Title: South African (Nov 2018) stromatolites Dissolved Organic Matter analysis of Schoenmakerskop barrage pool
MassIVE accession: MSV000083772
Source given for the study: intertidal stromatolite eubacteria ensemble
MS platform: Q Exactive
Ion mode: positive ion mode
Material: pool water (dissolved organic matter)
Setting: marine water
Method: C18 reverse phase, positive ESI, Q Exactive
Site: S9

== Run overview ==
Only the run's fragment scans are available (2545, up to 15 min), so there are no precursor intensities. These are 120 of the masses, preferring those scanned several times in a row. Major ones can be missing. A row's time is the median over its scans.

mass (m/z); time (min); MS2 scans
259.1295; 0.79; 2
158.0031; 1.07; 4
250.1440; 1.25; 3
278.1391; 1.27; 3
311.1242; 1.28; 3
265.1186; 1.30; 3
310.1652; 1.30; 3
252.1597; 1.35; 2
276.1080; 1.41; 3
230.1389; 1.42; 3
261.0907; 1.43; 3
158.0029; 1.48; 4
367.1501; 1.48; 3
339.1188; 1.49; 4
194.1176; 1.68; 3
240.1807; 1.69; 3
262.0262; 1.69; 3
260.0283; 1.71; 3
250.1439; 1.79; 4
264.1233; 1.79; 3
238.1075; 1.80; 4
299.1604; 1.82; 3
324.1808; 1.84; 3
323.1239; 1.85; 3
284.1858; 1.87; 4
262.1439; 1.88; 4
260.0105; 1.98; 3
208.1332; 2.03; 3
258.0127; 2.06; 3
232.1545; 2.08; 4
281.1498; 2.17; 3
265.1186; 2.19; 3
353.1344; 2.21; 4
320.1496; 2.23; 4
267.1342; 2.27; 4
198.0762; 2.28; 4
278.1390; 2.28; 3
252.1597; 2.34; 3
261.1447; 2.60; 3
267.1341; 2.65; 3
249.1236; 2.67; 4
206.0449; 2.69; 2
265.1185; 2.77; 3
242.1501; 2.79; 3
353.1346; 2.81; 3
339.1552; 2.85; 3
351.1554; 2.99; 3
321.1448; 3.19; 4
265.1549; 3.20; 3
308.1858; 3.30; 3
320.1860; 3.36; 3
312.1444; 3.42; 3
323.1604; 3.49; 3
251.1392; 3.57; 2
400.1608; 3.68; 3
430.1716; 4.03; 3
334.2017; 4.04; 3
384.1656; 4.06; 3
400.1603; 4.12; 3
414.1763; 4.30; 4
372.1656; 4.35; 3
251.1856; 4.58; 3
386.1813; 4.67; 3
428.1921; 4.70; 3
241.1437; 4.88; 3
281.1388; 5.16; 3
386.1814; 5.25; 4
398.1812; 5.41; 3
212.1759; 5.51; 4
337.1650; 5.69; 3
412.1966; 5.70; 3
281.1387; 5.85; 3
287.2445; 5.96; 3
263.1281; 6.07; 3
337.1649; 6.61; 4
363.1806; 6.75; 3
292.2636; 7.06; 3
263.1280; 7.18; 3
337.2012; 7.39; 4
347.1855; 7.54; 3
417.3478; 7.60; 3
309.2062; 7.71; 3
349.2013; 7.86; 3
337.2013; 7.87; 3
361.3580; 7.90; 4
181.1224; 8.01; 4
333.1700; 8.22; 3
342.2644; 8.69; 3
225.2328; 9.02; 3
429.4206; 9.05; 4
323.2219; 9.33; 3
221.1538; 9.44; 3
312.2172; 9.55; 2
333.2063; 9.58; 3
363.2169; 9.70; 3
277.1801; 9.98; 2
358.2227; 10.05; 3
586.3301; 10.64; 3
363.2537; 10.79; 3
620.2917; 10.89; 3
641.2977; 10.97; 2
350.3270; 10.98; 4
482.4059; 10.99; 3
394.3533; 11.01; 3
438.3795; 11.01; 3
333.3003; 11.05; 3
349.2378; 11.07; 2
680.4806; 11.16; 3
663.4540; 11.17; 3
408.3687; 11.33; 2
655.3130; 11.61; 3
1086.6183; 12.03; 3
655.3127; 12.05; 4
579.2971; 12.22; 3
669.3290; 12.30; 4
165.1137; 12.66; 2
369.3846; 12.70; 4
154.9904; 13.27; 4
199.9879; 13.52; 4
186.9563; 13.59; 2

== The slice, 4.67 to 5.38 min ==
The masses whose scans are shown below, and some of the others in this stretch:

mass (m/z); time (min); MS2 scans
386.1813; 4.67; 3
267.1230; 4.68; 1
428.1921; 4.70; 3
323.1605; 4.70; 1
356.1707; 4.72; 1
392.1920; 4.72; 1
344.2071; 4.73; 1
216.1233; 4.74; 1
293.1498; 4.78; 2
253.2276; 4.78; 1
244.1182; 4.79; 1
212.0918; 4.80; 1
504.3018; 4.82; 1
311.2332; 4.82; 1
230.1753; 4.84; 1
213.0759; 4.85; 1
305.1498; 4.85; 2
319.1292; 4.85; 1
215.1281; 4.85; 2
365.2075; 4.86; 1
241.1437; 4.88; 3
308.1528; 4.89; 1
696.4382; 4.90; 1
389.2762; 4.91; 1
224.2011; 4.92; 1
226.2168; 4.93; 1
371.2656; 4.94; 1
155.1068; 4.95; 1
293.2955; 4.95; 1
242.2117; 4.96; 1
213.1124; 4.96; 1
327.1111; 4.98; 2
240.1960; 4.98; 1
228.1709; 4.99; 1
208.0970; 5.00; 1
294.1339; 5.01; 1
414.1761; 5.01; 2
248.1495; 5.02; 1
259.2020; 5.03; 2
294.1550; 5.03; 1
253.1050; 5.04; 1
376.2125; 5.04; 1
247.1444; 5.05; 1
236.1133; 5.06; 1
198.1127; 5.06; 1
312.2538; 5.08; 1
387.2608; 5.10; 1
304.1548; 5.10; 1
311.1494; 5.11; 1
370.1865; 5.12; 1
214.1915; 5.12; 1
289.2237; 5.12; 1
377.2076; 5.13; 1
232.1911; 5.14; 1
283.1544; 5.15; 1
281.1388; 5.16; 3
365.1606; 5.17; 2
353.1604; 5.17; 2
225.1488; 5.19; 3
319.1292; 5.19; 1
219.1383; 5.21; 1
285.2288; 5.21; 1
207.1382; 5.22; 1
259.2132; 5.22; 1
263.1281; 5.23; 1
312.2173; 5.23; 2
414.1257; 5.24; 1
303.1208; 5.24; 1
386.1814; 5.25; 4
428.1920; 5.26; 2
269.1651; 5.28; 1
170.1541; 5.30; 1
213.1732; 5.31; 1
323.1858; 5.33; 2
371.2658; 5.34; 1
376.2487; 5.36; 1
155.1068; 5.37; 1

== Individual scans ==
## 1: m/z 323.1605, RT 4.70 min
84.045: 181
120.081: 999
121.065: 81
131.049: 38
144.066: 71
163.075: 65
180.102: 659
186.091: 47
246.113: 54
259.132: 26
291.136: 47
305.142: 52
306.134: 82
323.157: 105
The ion is C16H23N2O5+. Confidence 1.00. Class: Carboxylic acids and derivatives.
Assigned peaks: 323.157: C16H23N2O5+ precursor; 306.134: C16H20NO5+ (NH3 lost); 246.113: C14H16NO3+ (C2H7NO2 lost); 186.091: C12H12NO+; 180.102: C10H14NO2+; 163.075: C10H11O2+; 144.066: C6H10NO3+; 121.065: C8H9O+; 120.081: C8H10N+; 84.045: C4H6NO+

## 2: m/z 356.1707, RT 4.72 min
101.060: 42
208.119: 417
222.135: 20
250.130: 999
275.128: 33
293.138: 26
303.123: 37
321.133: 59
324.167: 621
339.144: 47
Tentative composition C17H26NO7+. Another ion of the same compound would help confirm this.

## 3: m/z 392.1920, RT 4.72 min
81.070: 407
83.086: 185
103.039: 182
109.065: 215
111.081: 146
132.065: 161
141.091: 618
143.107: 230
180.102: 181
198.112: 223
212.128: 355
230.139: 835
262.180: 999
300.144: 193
Tentative composition C17H30NO9+. Confidence 0.89.
Assigned peaks: 300.144: C14H22NO6+ (C3H8O3 lost); 262.180: C16H24NO2+; 230.139: C11H20NO4+; 212.128: C11H18NO3+; 198.112: C10H16NO3+; 180.102: C10H14NO2+; 143.107: C8H15O2+; 141.091: C8H13O2+; 132.065: C5H10NO3+; 111.081: C7H11O+; 109.065: C7H9O+; 103.039: C4H7O3+; 83.086: C6H11+; 81.070: C6H9+

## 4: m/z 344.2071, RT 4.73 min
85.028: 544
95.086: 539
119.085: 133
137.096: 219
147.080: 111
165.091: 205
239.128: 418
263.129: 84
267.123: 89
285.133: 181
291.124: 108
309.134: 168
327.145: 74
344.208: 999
Lipid: CAR 10:2;O2 (C17H29NO6, [M+H]+).
Assigned peaks: 344.208: C17H30NO6+ precursor; 285.133: C14H21O6+ (C3H9N lost); 267.123: C14H19O5+; 263.129: C15H19O4+; 239.128: C13H19O4+; 165.091: C10H13O2+; 147.080: C10H11O+; 137.096: C9H13O+; 119.085: C9H11+; 95.086: C7H11+; 85.028: C4H5O2+

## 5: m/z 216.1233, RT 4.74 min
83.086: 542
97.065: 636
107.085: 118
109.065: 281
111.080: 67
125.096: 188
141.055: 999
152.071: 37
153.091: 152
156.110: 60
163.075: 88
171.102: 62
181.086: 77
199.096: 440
Likely formula C10H14O4 ([M+NH4]+, ion C10H18NO4+). Confidence 0.98.
Assigned peaks: 199.096: C10H15O4+ (NH3 lost); 181.086: C10H13O3+ (H2O + NH3 lost); 171.102: C9H15O3+ (CH3NO lost); 163.075: C10H11O2+ (2 H2O + NH3 lost); 153.091: C9H13O2+ (CH5NO2 lost); 141.055: C7H9O3+ (C3H9NO lost); 125.096: C8H13O+ (C2H5NO3 lost); 111.080: C7H11O+; 109.065: C7H9O+; 107.085: C8H11+; 97.065: C6H9O+; 83.086: C6H11+

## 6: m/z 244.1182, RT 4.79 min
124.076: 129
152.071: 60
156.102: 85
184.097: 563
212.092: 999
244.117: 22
The ion is C11H18NO5+. Confidence 1.00. Class: Carboxylic acids and derivatives.
Assigned peaks: 244.117: C11H18NO5+ precursor; 212.092: C10H14NO4+ (CH4O lost); 184.097: C9H14NO3+ (C2H4O2 lost); 156.102: C8H14NO2+ (C3H4O3 lost); 152.071: C8H10NO2+ (C3H8O3 lost); 124.076: C7H10NO+

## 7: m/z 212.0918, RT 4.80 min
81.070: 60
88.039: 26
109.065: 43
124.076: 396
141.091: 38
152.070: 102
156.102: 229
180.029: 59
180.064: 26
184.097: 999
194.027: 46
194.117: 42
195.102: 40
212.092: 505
The ion is C10H14NO4+. Confidence 0.99.
Assigned peaks: 212.092: C10H14NO4+ precursor; 184.097: C9H14NO3+ (CO lost); 156.102: C8H14NO2+ (C2O2 lost); 152.070: C8H10NO2+ (C2H4O2 lost); 124.076: C7H10NO+ (C3H4O3 lost); 109.065: C7H9O+; 81.070: C6H9+

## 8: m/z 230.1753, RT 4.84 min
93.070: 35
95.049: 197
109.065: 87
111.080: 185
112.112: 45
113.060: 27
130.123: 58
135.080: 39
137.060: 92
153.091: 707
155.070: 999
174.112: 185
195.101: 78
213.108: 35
Likely formula C12H23NO3 ([M+H]+, ion C12H24NO3+). Confidence 0.78.
Assigned peaks: 174.112: C8H16NO3+ (C4H8 lost); 153.091: C9H13O2+; 130.123: C7H16NO+; 112.112: C7H14N+; 111.080: C7H11O+; 109.065: C7H9O+; 95.049: C6H7O+

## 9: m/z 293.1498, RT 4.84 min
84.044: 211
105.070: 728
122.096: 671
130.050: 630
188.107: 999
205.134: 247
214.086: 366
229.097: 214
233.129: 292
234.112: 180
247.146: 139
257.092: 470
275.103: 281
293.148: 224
[M+H]+ of C15H20N2O4; best candidate, uncertain: 2-acetamido-5-oxo-5-(2-phenylethylamino)pentanoic acid, CC(=O)NC(CCC(=O)NCCc1ccccc1)C(=O)O. Confidence 0.68. Class: Carboxylic acids and derivatives.
Assigned peaks: 293.148: C15H21N2O4+ precursor; 234.112: C13H16NO3+ (C2H5NO lost); 233.129: C13H17N2O2+ (C2H4O2 lost); 229.097: C13H13N2O2+; 214.086: C13H12NO2+; 205.134: C12H17N2O+ (C3H4O3 lost); 188.107: C12H14NO+; 130.050: C5H8NO3+; 122.096: C8H12N+; 105.070: C8H9+; 84.044: C4H6NO+
Chance of each structure for C15H20N2O4 [M+H]+: 2-acetamido-5-oxo-5-(2-phenylethylamino)pentanoic acid, CC(=O)NC(CCC(=O)NCCc1ccccc1)C(=O)O: 0.68; something else: 0.32

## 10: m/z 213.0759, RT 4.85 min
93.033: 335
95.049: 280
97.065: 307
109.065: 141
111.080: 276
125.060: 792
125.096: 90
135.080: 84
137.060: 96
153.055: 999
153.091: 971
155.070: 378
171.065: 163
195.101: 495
Likely formula C10H12O5 ([M+H]+, ion C10H13O5+). Confidence 0.70.
Assigned peaks: 171.065: C8H11O4+ (C2H2O lost); 155.070: C8H11O3+ (C2H2O2 lost); 153.055: C8H9O3+ (C2H4O2 lost); 137.060: C8H9O2+ (C2H4O3 lost); 135.080: C9H11O+ (CH2O4 lost); 125.096: C8H13O+ (C2O4 lost); 125.060: C7H9O2+ (C3H4O3 lost); 111.080: C7H11O+; 109.065: C7H9O+; 97.065: C6H9O+; 95.049: C6H7O+; 93.033: C6H5O+

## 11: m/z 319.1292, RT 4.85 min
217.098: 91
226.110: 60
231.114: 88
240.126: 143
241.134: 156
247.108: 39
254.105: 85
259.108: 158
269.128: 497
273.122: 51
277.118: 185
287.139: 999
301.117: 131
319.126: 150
Tentative composition C16H19N2O5+.

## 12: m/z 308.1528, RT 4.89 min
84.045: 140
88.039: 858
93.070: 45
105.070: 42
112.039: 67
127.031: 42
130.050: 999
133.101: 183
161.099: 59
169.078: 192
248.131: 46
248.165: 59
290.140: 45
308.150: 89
Formula C13H25NO5S ([M+H]+), rings plus double bonds: 2. No structure assigned.
Assigned peaks: 308.150: C13H26NO5S+ precursor; 248.131: C11H22NO3S+ (C2H4O2 lost); 161.099: C8H17OS+; 133.101: C10H13+; 130.050: C5H8NO3+; 112.039: C5H6NO2+; 105.070: C8H9+; 93.070: C7H9+; 88.039: C3H6NO2+; 84.045: C4H6NO+

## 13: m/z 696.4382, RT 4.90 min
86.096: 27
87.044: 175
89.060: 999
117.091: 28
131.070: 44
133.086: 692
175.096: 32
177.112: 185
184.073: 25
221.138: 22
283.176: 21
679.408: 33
Likely HO-PEG15-OH, OCCOCCOCCOCCOCCOCCOCCOCCOCCOCCOCCOCCOCCOCCOCCO (C30H62O16, [M+NH4]+). Confidence 0.88. Class: Organooxygen compounds.
Assigned peaks: 177.112: C8H17O4+ from *CCOCCOCCOCCO; 133.086: C6H13O3+ from *CCOCCOCCO; 131.070: C6H11O3+; 89.060: C4H9O2+ from *CCOCCO; 87.044: C4H7O2+
Chance of each structure for C30H62O16 [M+NH4]+: HO-PEG15-OH, OCCOCCOCCOCCOCCOCCOCCOCCOCCOCCOCCOCCOCCOCCOCCO: 0.88; something else: 0.12

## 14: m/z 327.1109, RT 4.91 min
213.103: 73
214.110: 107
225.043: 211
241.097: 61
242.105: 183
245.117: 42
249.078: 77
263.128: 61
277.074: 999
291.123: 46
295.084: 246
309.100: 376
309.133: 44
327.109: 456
Likely formula C15H19ClN2O4 ([M+H]+, ion C15H20ClN2O4+). Confidence 0.85.
Assigned peaks: 327.109: C15H20ClN2O4+ precursor; 309.100: C15H18ClN2O3+ (H2O lost); 295.084: C14H16ClN2O3+ (CH4O lost); 277.074: C14H14ClN2O2+; 263.128: C15H19O4+ (HClN2 lost); 249.078: C13H14ClN2O+ (C2H6O3 lost); 245.117: C15H17O3+ (H3ClN2O lost); 242.105: C14H14N2O2+•; 241.097: C14H13N2O2+; 225.043: C10H10ClN2O2+; 214.110: C13H14N2O+•; 213.103: C13H13N2O+

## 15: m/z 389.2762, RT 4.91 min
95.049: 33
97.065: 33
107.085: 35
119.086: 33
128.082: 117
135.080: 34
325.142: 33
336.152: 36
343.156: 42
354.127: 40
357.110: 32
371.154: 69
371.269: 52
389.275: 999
Low-mass fragments fit 135.080 C9H11O+, 128.082 C5H10N3O+, 119.086 C9H11+, 107.085 C8H11+, 97.065 C6H9O+, 95.049 C6H7O+. Formula: undetermined. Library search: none.

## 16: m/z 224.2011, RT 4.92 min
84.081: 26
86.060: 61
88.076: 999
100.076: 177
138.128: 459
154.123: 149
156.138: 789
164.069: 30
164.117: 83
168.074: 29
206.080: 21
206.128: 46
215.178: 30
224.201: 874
Likely formula C14H25NO ([M+H]+, ion C14H26NO+). Confidence 0.85.
Assigned peaks: 224.201: C14H26NO+ precursor; 156.138: C9H18NO+ (C5H8 lost); 154.123: C9H16NO+ (C5H10 lost); 138.128: C9H16N+ (C5H10O lost); 100.076: C5H10NO+; 88.076: C4H10NO+; 86.060: C4H8NO+

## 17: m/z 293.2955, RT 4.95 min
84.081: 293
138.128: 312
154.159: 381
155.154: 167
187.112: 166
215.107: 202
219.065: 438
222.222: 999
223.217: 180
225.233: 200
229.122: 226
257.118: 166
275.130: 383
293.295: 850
The ion is C19H37N2+. Confidence 0.93.
Assigned peaks: 293.295: C19H37N2+ precursor; 225.233: C14H29N2+ (C5H8 lost); 223.217: C14H27N2+ (C5H10 lost); 222.222: C15H28N+ (C4H9N lost); 155.154: C9H19N2+; 154.159: C10H20N+; 138.128: C9H16N+; 84.081: C5H10N+

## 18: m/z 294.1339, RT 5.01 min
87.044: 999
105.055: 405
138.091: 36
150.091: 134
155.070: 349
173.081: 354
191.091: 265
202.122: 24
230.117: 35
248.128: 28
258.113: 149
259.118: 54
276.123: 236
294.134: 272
Likely formula C15H19NO5 ([M+H]+, ion C15H20NO5+). Confidence 0.72.
Assigned peaks: 294.134: C15H20NO5+ precursor; 276.123: C15H18NO4+ (H2O lost); 258.113: C15H16NO3+ (2 H2O lost); 191.091: C8H15O5+; 173.081: C8H13O4+; 155.070: C8H11O3+; 150.091: C9H12NO+; 105.055: C4H9O3+; 87.044: C4H7O2+

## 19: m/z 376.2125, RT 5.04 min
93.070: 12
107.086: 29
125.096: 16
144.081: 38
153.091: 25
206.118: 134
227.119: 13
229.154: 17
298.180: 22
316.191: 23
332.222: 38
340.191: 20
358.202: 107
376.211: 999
The ion is C21H30NO5+. Confidence 1.00.
Assigned peaks: 376.211: C21H30NO5+ precursor; 358.202: C21H28NO4+ (H2O lost); 340.191: C21H26NO3+ (2 H2O lost); 332.222: C20H30NO3+ (CO2 lost); 316.191: C19H26NO3+ (C2H4O2 lost); 298.180: C19H24NO2+ (C2H6O3 lost); 206.118: C12H16NO2+; 153.091: C9H13O2+; 144.081: C10H10N+; 125.096: C8H13O+; 107.086: C8H11+; 93.070: C7H9+

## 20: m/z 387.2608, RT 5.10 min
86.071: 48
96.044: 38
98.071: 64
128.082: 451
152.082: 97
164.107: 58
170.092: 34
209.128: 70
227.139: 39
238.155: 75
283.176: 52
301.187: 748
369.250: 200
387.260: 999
Likely formula C18H34N4O5 ([M+H]+, ion C18H35N4O5+). Confidence 0.95.
Assigned peaks: 387.260: C18H35N4O5+ precursor; 369.250: C18H33N4O4+ (H2O lost); 301.187: C13H25N4O4+ (C5H10O lost); 283.176: C13H23N4O3+; 238.155: C12H20N3O2+; 227.139: C11H19N2O3+; 209.128: C11H17N2O2+; 170.092: C7H12N3O2+; 164.107: C10H14NO+; 152.082: C7H10N3O+; 128.082: C5H10N3O+; 98.071: C4H8N3+; 96.044: C5H6NO+; 86.071: C3H8N3+

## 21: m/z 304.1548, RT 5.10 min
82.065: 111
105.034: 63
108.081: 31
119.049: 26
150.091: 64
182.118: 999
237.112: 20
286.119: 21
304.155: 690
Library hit: Cocaine; C17H21NO4; [M+H]+; C12CCC(C(C(=O)OC)C(OC(=O)c3ccccc3)C1)N2C. (Benzenoids > Benzene and substituted derivatives).
Assigned peaks: 304.155: C17H22NO4+ precursor; 182.118: C10H16NO2+ from *C1CC2CCC(C1C(=O)OC)N2C; 150.091: C9H12NO+; 119.049: C8H7O+; 108.081: C7H10N+; 105.034: C7H5O+ benzoyl; 82.065: C5H8N+

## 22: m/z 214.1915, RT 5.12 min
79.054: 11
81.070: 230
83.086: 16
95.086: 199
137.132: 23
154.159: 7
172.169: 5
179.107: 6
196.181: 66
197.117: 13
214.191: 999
Likely formula C11H23N3O ([M+H]+, ion C11H24N3O+). Confidence 0.91.
Assigned peaks: 214.191: C11H24N3O+ precursor; 196.181: C11H22N3+ (H2O lost); 137.132: C10H17+ (CH7N3O lost); 95.086: C7H11+; 83.086: C6H11+; 81.070: C6H9+; 79.054: C6H7+
Chance of each structure for C11H23N3O [M+H]+: CCCCC(O)CC=CCCNC(=N)N (in silico): 0.08; NC(N)=NCCCC(O)C1CCCCC1 (in silico): 0.03; something else: 0.89

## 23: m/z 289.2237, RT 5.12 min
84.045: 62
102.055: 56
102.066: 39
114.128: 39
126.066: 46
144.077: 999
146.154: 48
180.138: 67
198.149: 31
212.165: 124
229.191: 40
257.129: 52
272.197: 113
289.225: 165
Tentative composition C13H29N4O3+. Confidence 0.65.
Assigned peaks: 289.225: C13H29N4O3+ precursor; 272.197: C13H26N3O3+ (NH3 lost); 229.191: C12H25N2O2+ (CH4N2O lost); 212.165: C12H22NO2+ (CH7N3O lost); 180.138: C11H18NO+; 146.154: C8H20NO+; 144.077: C5H10N3O2+; 126.066: C5H8N3O+; 102.055: C4H8NO2+; 84.045: C4H6NO+

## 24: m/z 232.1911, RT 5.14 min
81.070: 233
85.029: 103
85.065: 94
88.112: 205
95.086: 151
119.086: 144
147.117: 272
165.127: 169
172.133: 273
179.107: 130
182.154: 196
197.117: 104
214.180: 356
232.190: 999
The ion is C12H26NO3+. Confidence 0.97.
Assigned peaks: 232.190: C12H26NO3+ precursor; 214.180: C12H24NO2+ (H2O lost); 182.154: C11H20NO+; 172.133: C9H18NO2+ (C3H8O lost); 165.127: C11H17O+; 147.117: C11H15+; 119.086: C9H11+; 95.086: C7H11+; 88.112: C5H14N+; 85.065: C5H9O+; 85.029: C4H5O2+; 81.070: C6H9+

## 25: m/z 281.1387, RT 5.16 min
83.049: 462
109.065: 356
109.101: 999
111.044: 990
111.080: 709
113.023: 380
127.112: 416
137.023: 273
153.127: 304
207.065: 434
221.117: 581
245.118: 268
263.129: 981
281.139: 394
Likely formula C15H20O5 ([M+H]+, ion C15H21O5+). Confidence 0.85.
Assigned peaks: 281.139: C15H21O5+ precursor; 245.118: C15H17O3+ (2 H2O lost); 221.117: C13H17O3+ (C2H4O2 lost); 207.065: C11H11O4+ (C4H10O lost); 153.127: C10H17O+; 137.023: C7H5O3+; 127.112: C8H15O+; 113.023: C5H5O3+; 111.080: C7H11O+; 111.044: C6H7O2+; 109.101: C8H13+; 109.065: C7H9O+; 83.049: C5H7O+

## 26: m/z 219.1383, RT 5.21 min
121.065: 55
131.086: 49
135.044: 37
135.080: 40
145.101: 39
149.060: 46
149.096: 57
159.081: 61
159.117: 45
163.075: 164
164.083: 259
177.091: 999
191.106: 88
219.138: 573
The ion is C14H19O2+. Confidence 0.99.
Assigned peaks: 219.138: C14H19O2+ precursor; 191.106: C12H15O2+ (C2H4 lost); 177.091: C11H13O2+ (C3H6 lost); 164.083: C10H12O2+•; 163.075: C10H11O2+ (C4H8 lost); 159.117: C12H15+ (C2H4O2 lost); 159.081: C11H11O+ (C3H8O lost); 149.096: C10H13O+ (C4H6O lost); 149.060: C9H9O2+ (C5H10 lost); 131.086: C10H11+ (C4H8O2 lost); 121.065: C8H9O+ (C6H10O lost)
Chance of each structure for C14H18O2 [M+H]+: 2,2,7,7-tetramethyl-3,6-dihydrofuro[3,2-g][1]benzofuran, CC1(C)Cc2ccc3c(c2O1)OC(C)(C)C3: 0.06; 3,8-dimethyl-2,3,4,7,8,9-hexahydropyrano[2,3-g]chromene, CC1COc2cc3c(cc2C1)OCC(C)C3: 0.05; 2,2-dimethyl-7-(2-methylprop-2-enoxy)-3H-1-benzofuran, C=C(C)COc1cccc2c1OC(C)(C)C2: 0.04; something else: 0.85

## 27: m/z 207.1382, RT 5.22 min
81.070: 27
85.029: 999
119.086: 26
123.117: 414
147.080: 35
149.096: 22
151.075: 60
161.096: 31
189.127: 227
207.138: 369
The ion is C13H19O2+. Confidence 1.00.
Assigned peaks: 207.138: C13H19O2+ precursor; 189.127: C13H17O+ (H2O lost); 151.075: C9H11O2+ (C4H8 lost); 123.117: C9H15+ (C4H4O2 lost); 85.029: C4H5O2+

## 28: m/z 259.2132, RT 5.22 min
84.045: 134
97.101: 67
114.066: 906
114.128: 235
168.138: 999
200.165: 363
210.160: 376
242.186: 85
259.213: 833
Likely formula C12H26N4O2 ([M+H]+, ion C12H27N4O2+). Confidence 0.85. Class: Carboxylic acids and derivatives.
Assigned peaks: 259.213: C12H27N4O2+ precursor; 242.186: C12H24N3O2+ (NH3 lost); 210.160: C11H20N3O+; 200.165: C11H22NO2+ (CH5N3 lost); 168.138: C10H18NO+ (C2H9N3O lost); 114.128: C7H16N+; 114.066: C4H8N3O+; 97.101: C7H13+; 84.045: C4H6NO+

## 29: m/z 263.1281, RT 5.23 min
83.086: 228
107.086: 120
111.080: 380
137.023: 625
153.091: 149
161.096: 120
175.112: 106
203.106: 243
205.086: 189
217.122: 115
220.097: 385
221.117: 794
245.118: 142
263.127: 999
Appears at about the same time as scan 25, and together they fit one molecule, C15H20O5, as [M+H]+ there and [M+H-H2O]+ here. That would make the ion C15H19O4+.
Assigned peaks: 263.127: C15H19O4+ precursor; 221.117: C13H17O3+ (C2H2O lost); 217.122: C14H17O2+ (CH2O2 lost); 205.086: C12H13O3+ (C3H6O lost); 203.106: C13H15O2+ (C2H4O2 lost); 175.112: C12H15O+ (C3H4O3 lost); 161.096: C11H13O+; 153.091: C9H13O2+; 137.023: C7H5O3+; 111.080: C7H11O+; 107.086: C8H11+; 83.086: C6H11+

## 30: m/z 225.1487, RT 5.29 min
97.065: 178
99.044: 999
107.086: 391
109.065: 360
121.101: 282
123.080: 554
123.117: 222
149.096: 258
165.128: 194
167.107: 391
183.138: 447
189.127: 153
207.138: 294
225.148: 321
The ion is C13H21O3+. Confidence 1.00.
Assigned peaks: 225.148: C13H21O3+ precursor; 207.138: C13H19O2+ (H2O lost); 189.127: C13H17O+ (2 H2O lost); 183.138: C11H19O2+ (C2H2O lost); 167.107: C10H15O2+ (C3H6O lost); 165.128: C11H17O+ (C2H4O2 lost); 149.096: C10H13O+ (C3H8O2 lost); 123.117: C9H15+; 123.080: C8H11O+; 121.101: C9H13+; 109.065: C7H9O+; 107.086: C8H11+; 99.044: C5H7O2+; 97.065: C6H9O+

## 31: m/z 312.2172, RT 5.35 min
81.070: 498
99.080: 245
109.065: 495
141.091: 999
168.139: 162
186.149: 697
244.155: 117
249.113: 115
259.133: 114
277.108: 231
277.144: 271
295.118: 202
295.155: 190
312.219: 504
Losses from the precursor: C5H8 to 244.155. Candidate ion formulas, none certain: C17H30NO4+, score 0.51. If C17H30NO4+: fragment formulas: 244.155 C12H22NO4+, 186.149 C10H20NO2+, 168.139 C10H18NO+, 141.091 C8H13O2+, 109.065 C7H9O+, 99.080 C6H11O+, 81.070 C6H9+. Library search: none.

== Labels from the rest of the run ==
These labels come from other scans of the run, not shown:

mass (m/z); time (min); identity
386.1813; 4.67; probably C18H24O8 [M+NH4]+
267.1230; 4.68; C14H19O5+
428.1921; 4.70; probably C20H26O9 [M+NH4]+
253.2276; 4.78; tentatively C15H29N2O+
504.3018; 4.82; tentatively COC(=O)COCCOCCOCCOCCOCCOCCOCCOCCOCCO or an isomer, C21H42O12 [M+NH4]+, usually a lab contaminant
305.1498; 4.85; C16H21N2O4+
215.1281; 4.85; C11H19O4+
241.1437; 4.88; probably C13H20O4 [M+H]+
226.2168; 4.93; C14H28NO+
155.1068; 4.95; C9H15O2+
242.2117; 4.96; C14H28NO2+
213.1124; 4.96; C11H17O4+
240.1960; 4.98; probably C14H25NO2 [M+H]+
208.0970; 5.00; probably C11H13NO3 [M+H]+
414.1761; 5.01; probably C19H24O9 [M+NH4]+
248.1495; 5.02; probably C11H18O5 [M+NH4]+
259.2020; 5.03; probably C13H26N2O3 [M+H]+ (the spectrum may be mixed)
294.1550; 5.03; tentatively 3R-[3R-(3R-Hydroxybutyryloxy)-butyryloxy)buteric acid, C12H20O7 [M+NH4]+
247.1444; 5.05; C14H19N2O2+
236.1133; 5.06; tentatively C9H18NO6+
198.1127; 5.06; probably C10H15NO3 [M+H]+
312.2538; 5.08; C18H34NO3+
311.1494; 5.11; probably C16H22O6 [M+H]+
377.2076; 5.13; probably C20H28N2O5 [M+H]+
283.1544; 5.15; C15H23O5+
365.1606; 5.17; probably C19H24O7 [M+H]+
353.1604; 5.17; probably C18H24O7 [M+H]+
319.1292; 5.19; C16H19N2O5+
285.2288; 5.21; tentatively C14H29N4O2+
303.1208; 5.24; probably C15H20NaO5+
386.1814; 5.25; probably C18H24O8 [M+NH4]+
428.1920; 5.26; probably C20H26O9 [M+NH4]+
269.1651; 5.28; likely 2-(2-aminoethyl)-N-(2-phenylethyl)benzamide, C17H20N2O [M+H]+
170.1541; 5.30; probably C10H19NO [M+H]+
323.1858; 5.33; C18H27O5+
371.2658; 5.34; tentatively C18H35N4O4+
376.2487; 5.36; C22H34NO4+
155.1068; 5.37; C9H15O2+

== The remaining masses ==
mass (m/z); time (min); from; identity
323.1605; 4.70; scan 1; C16H23N2O5+
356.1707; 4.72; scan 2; tentatively C17H26NO7+
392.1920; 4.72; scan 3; tentatively C17H30NO9+
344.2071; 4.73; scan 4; CAR 10:2;O2, C17H29NO6 [M+H]+
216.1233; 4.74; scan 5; probably C10H14O4 [M+NH4]+
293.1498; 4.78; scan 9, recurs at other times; tentatively 2-acetamido-5-oxo-5-(2-phenylethylamino)pentanoic acid, C15H20N2O4 [M+H]+ (perhaps background, or a peak's tail)
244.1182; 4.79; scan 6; C11H18NO5+
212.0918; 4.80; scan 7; C10H14NO4+
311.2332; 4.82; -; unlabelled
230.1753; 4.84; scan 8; probably C12H23NO3 [M+H]+
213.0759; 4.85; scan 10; probably C10H12O5 [M+H]+
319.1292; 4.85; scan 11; tentatively C16H19N2O5+
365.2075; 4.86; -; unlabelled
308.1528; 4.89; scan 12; probably C13H25NO5S [M+H]+
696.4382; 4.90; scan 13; likely HO-PEG15-OH, C30H62O16 [M+NH4]+, usually a lab contaminant
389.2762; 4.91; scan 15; unlabelled
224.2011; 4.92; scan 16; probably C14H25NO [M+H]+
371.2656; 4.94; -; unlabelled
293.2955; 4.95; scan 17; C19H37N2+
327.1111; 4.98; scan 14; probably C15H19ClN2O4 [M+H]+
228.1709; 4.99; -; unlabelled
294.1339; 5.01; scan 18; probably C15H19NO5 [M+H]+
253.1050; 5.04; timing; probably [M+Na]+ of the molecule that gives 248.1495 (C11H18O5)
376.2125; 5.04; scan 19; C21H30NO5+
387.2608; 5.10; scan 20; probably C18H34N4O5 [M+H]+
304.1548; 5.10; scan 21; putatively Cocaine, C17H21NO4 [M+H]+
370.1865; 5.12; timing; probably [M+NH4]+ of the molecule that gives 353.1604 (C18H24O7)
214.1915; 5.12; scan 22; probably C11H23N3O [M+H]+
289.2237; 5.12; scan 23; tentatively C13H29N4O3+
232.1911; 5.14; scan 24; C12H26NO3+
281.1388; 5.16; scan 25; probably C15H20O5 [M+H]+
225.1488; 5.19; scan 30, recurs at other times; C13H21O3+ (perhaps background, or a peak's tail)
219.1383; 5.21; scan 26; C14H19O2+
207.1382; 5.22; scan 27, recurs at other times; C13H19O2+ (perhaps background, or a peak's tail)
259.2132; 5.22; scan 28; probably C12H26N4O2 [M+H]+
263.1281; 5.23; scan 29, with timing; probably [M+H-H2O]+ of the molecule that gives 281.1388 (C15H20O5)
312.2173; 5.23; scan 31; unlabelled
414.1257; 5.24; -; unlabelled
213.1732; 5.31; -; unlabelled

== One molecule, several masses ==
- At 5.02 min, 2 masses probably come from one molecule, C11H18O5: 248.1495 [M+NH4]+ and 253.1050 [M+Na]+.
- At 5.16 min, 2 masses probably come from one molecule, C15H20O5: 281.1388 [M+H]+ and 263.1281 [M+H-H2O]+.
- At 5.17 min, 2 masses probably come from one molecule, C18H24O7: 353.1604 [M+H]+ and 370.1865 [M+NH4]+.